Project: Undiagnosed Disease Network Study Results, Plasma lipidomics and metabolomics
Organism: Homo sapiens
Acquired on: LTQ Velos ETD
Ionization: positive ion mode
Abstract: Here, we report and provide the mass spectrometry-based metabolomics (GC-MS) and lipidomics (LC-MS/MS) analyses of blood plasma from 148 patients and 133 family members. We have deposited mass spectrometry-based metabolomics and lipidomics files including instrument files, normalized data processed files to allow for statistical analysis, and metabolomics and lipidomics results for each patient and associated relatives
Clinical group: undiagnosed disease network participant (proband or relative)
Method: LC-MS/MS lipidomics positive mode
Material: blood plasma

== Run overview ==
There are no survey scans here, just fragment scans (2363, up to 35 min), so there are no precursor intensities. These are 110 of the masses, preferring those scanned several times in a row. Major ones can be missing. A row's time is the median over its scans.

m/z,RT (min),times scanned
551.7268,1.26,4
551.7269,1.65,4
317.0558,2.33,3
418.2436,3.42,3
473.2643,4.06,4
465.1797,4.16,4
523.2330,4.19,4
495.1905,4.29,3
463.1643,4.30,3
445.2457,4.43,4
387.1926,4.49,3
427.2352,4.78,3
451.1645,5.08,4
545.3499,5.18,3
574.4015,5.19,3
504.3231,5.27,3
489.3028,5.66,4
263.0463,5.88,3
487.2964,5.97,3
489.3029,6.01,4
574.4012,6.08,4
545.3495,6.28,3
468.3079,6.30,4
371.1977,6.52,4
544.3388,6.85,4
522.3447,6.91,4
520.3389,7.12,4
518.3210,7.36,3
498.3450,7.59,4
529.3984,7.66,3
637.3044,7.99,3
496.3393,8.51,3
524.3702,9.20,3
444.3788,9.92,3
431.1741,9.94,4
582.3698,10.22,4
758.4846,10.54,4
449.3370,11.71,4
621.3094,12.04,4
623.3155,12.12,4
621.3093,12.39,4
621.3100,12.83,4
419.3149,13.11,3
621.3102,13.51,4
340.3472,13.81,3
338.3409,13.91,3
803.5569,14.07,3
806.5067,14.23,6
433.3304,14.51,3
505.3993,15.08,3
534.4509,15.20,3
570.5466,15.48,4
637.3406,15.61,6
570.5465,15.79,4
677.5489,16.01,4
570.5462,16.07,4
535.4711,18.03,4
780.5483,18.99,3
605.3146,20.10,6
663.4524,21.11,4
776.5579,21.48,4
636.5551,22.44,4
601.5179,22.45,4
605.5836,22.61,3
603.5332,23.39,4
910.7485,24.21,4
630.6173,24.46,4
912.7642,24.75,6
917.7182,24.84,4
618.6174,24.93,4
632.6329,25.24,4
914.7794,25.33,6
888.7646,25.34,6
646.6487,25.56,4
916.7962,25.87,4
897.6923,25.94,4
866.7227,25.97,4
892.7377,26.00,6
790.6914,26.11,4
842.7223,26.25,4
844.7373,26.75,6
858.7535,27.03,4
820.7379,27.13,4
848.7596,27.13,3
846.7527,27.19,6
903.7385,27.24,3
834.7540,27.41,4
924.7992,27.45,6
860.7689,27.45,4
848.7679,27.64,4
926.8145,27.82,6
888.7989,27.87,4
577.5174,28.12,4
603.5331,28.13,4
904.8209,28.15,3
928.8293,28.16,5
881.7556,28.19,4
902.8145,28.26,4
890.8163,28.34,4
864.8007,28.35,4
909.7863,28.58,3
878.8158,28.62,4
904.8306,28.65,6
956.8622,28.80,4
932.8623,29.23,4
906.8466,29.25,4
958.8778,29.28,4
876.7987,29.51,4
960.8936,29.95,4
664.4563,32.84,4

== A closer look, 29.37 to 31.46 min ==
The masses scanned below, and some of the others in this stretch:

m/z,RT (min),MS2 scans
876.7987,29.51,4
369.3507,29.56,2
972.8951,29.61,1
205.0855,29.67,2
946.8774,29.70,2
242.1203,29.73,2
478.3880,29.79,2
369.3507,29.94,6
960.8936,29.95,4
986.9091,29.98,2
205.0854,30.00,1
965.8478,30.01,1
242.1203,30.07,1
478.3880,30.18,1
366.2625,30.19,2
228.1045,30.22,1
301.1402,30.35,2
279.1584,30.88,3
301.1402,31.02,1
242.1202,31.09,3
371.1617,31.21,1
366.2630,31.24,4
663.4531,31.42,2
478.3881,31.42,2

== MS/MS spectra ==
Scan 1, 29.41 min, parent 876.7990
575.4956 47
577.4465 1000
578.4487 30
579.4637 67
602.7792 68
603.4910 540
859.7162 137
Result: The ion is C55H106NO6+. This scan alone may not settle the call. Much of the strong signal is not assigned to this ion.

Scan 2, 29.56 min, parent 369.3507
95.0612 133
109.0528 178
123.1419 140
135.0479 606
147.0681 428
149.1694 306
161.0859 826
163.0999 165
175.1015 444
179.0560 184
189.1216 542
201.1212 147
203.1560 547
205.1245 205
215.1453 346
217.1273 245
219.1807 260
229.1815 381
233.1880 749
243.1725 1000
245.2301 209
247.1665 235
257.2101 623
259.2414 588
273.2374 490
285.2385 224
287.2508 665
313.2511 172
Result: The ion is C27H45+. This scan alone may not settle the call. Much of the strong signal is not assigned to this ion.

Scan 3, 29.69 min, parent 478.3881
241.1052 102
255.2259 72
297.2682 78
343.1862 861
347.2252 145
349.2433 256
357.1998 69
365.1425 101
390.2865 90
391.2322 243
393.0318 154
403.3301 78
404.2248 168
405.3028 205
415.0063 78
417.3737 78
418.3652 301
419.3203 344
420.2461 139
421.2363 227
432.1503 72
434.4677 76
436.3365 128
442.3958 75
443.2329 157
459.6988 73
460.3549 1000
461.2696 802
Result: Ion formula probably C29H52NO4+. Much of the strong signal is not assigned to this ion.

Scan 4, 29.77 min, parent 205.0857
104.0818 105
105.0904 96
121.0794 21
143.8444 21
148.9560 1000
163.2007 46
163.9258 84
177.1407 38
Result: Ion formula probably C12H13O3+. This scan alone may not settle the call. Much of the strong signal is not assigned to this ion.

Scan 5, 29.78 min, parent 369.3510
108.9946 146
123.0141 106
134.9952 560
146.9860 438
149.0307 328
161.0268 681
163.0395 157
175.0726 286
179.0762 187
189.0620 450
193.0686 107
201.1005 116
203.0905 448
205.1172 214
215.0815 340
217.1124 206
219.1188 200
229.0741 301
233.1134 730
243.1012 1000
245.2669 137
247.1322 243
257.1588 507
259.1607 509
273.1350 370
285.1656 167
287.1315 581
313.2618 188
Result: The ion is C27H45+. This scan alone may not settle the call. Much of the strong signal is not assigned to this ion.

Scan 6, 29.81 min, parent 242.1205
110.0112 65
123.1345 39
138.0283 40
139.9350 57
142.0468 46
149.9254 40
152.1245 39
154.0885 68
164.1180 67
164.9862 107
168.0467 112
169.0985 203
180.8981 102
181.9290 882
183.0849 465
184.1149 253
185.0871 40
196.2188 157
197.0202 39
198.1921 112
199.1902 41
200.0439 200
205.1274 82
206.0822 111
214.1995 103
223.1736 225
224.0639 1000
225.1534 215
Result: Ion formula probably C12H20NO2S+. This scan alone may not settle the call. Much of the strong signal is not assigned to this ion.

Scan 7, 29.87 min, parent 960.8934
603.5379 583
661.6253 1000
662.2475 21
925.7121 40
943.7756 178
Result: The ion is C61H118NO6+. This scan alone may not settle the call.

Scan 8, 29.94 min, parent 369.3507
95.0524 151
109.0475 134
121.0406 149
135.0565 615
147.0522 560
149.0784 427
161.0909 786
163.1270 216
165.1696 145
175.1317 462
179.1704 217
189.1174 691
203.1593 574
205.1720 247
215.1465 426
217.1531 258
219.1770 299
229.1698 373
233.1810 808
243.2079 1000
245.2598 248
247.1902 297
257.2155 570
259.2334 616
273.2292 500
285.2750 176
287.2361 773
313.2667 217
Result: The ion is C27H45+. This scan alone may not settle the call. Much of the strong signal is not assigned to this ion.

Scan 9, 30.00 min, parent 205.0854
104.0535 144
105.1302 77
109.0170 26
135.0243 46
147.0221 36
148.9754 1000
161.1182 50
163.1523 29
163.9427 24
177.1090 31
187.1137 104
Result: The ion is C12H13O3+. May be an in-source fragment. Much of the strong signal is not assigned to this ion.

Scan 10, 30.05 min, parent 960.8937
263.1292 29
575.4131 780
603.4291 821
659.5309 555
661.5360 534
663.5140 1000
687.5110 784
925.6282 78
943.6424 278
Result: Ion formula probably C61H118NO6+. Much of the strong signal is not assigned to this ion.

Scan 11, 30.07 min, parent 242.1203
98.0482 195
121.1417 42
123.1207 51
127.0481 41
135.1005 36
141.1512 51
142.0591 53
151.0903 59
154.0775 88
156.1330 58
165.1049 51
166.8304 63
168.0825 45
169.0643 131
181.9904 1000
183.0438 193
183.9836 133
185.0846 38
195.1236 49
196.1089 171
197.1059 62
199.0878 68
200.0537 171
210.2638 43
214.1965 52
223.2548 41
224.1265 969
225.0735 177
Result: Ion formula probably C12H20NO2S+. This scan alone may not settle the call. Much of the strong signal is not assigned to this ion.

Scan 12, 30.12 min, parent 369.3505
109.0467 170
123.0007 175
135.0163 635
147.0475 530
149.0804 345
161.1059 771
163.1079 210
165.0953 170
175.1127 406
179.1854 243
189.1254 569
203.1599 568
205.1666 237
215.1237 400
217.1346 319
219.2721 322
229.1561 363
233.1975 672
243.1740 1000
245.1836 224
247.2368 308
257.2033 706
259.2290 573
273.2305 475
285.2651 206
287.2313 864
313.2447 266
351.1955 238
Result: The ion is C27H45+. This scan alone may not settle the call. Much of the strong signal is not assigned to this ion.

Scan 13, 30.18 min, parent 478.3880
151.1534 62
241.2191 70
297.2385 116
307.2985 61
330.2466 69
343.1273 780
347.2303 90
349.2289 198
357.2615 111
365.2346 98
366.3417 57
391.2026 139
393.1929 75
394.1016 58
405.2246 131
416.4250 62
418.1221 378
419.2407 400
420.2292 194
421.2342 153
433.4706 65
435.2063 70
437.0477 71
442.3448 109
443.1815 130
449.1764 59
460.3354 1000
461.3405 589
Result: Ion formula probably C29H52NO4+. Much of the strong signal is not assigned to this ion.

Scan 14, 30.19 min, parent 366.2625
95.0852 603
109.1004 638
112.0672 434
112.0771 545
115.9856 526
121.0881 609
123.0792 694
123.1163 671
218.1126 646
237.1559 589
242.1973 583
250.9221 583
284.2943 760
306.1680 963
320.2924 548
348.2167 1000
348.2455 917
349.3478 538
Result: Ion formula probably C21H36NO4+. This scan alone may not settle the call.

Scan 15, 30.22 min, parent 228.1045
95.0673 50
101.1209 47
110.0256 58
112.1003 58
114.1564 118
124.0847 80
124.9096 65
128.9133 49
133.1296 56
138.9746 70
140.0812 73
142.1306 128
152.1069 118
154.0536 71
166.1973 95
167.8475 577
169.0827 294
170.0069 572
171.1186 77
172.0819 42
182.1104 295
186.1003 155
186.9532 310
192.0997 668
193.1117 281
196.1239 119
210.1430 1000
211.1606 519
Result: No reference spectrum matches. No confident formula. Fragments with one fitting formula: 152.1069 C9H14NO+.

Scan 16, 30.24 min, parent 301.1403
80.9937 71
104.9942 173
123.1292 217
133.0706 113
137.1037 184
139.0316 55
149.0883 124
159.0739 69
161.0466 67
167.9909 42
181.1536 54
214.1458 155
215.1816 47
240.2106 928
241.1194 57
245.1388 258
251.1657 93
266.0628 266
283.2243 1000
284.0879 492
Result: Ion formula probably C16H22NaO4+. This scan alone may not settle the call.

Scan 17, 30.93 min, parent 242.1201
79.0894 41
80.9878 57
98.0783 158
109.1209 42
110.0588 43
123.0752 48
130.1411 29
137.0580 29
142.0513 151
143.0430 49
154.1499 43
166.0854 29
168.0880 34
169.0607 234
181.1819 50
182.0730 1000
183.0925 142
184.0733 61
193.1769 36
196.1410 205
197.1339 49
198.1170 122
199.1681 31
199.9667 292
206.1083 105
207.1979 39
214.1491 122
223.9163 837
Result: Ion formula probably C12H20NO2S+. This scan alone may not settle the call. Much of the strong signal is not assigned to this ion.

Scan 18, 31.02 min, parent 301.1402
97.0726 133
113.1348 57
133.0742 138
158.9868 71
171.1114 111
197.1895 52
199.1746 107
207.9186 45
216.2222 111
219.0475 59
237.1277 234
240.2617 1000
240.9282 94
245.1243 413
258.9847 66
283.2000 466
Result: Ion formula probably C16H22NaO4+. This scan alone may not settle the call.

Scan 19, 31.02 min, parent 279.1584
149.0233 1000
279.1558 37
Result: Ion C16H23O4+, likely [M+H]+ of C16H22O4; structure open. Likely class: Benzene and substituted derivatives.
Peak formulas, by exact mass: 279.1558 = precursor; 149.0233 = C8H5O3+
Candidates for C16H22O4 [M+H]+, with the chance of each: Octyl hydrogen phthalate, CCCCCCCCOC(=O)c1ccccc1C(=O)O: 0.26; Dibutyl phthalate, CCCCOC(=O)c1ccccc1C(=O)OCCCC: 0.08; Diisobutyl phthalate, CC(C)COC(=O)c1ccccc1C(=O)OCC(C)C: 0.07; other: 0.59

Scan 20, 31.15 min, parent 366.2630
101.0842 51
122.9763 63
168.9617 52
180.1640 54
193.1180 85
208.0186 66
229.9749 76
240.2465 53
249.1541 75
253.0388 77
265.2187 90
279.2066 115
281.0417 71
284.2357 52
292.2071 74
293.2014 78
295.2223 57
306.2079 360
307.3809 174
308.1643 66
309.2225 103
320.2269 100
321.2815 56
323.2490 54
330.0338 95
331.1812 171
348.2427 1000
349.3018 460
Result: Ion formula probably C21H36NO4+. Much of the strong signal is not assigned to this ion.

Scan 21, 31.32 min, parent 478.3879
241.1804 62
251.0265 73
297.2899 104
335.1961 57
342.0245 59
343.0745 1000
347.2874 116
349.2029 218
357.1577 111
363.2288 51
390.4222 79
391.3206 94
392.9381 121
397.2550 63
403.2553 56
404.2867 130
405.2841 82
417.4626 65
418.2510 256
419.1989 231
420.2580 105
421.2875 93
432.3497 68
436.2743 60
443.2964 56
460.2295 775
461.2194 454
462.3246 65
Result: Ion formula probably C29H52NO4+. Much of the strong signal is not assigned to this ion.

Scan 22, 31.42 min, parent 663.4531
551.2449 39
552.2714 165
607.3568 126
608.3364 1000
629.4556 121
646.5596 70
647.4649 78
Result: The ion is C42H64O4P+. This scan alone may not settle the call. Much of the strong signal is not assigned to this ion.

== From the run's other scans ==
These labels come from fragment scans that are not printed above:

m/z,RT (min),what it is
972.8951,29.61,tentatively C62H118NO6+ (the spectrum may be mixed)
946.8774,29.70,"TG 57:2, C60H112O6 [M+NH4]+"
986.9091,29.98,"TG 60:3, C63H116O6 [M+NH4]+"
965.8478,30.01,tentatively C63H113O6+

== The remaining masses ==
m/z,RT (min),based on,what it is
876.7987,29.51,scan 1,probably C55H106NO6+ (the spectrum may be mixed)
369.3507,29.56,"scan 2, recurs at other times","probably C27H45+ (the spectrum may be mixed) (perhaps background, or a peak's tail)"
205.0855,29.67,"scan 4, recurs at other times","tentatively C12H13O3+ (the spectrum may be mixed) (perhaps background, or a peak's tail)"
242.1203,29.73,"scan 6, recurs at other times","tentatively C12H20NO2S+ (the spectrum may be mixed) (perhaps background, or a peak's tail)"
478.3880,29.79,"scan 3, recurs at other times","tentatively C29H52NO4+ (the spectrum may be mixed) (perhaps background, or a peak's tail)"
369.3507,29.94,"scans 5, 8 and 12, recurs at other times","probably C27H45+ (the spectrum may be mixed) (perhaps background, or a peak's tail)"
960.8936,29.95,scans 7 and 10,probably C61H118NO6+
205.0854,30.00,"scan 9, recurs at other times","probably C12H13O3+ (the spectrum may be mixed) (perhaps background, or a peak's tail)"
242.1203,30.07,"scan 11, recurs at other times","tentatively C12H20NO2S+ (the spectrum may be mixed) (perhaps background, or a peak's tail)"
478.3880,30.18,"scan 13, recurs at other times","tentatively C29H52NO4+ (the spectrum may be mixed) (perhaps background, or a peak's tail)"
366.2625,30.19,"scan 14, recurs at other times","tentatively C21H36NO4+ (perhaps background, or a peak's tail)"
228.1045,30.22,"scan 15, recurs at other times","unknown (perhaps background, or a peak's tail)"
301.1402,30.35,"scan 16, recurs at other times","tentatively C16H22NaO4+ (perhaps background, or a peak's tail)"
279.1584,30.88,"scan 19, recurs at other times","probably C16H22O4 [M+H]+ (perhaps background, or a peak's tail)"
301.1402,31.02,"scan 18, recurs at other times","tentatively C16H22NaO4+ (perhaps background, or a peak's tail)"
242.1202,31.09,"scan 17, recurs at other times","tentatively C12H20NO2S+ (the spectrum may be mixed) (perhaps background, or a peak's tail)"
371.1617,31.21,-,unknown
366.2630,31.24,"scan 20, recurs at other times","tentatively C21H36NO4+ (the spectrum may be mixed) (perhaps background, or a peak's tail)"
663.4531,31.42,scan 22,probably C42H64O4P+ (the spectrum may be mixed)
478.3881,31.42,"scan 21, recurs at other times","tentatively C29H52NO4+ (the spectrum may be mixed) (perhaps background, or a peak's tail)"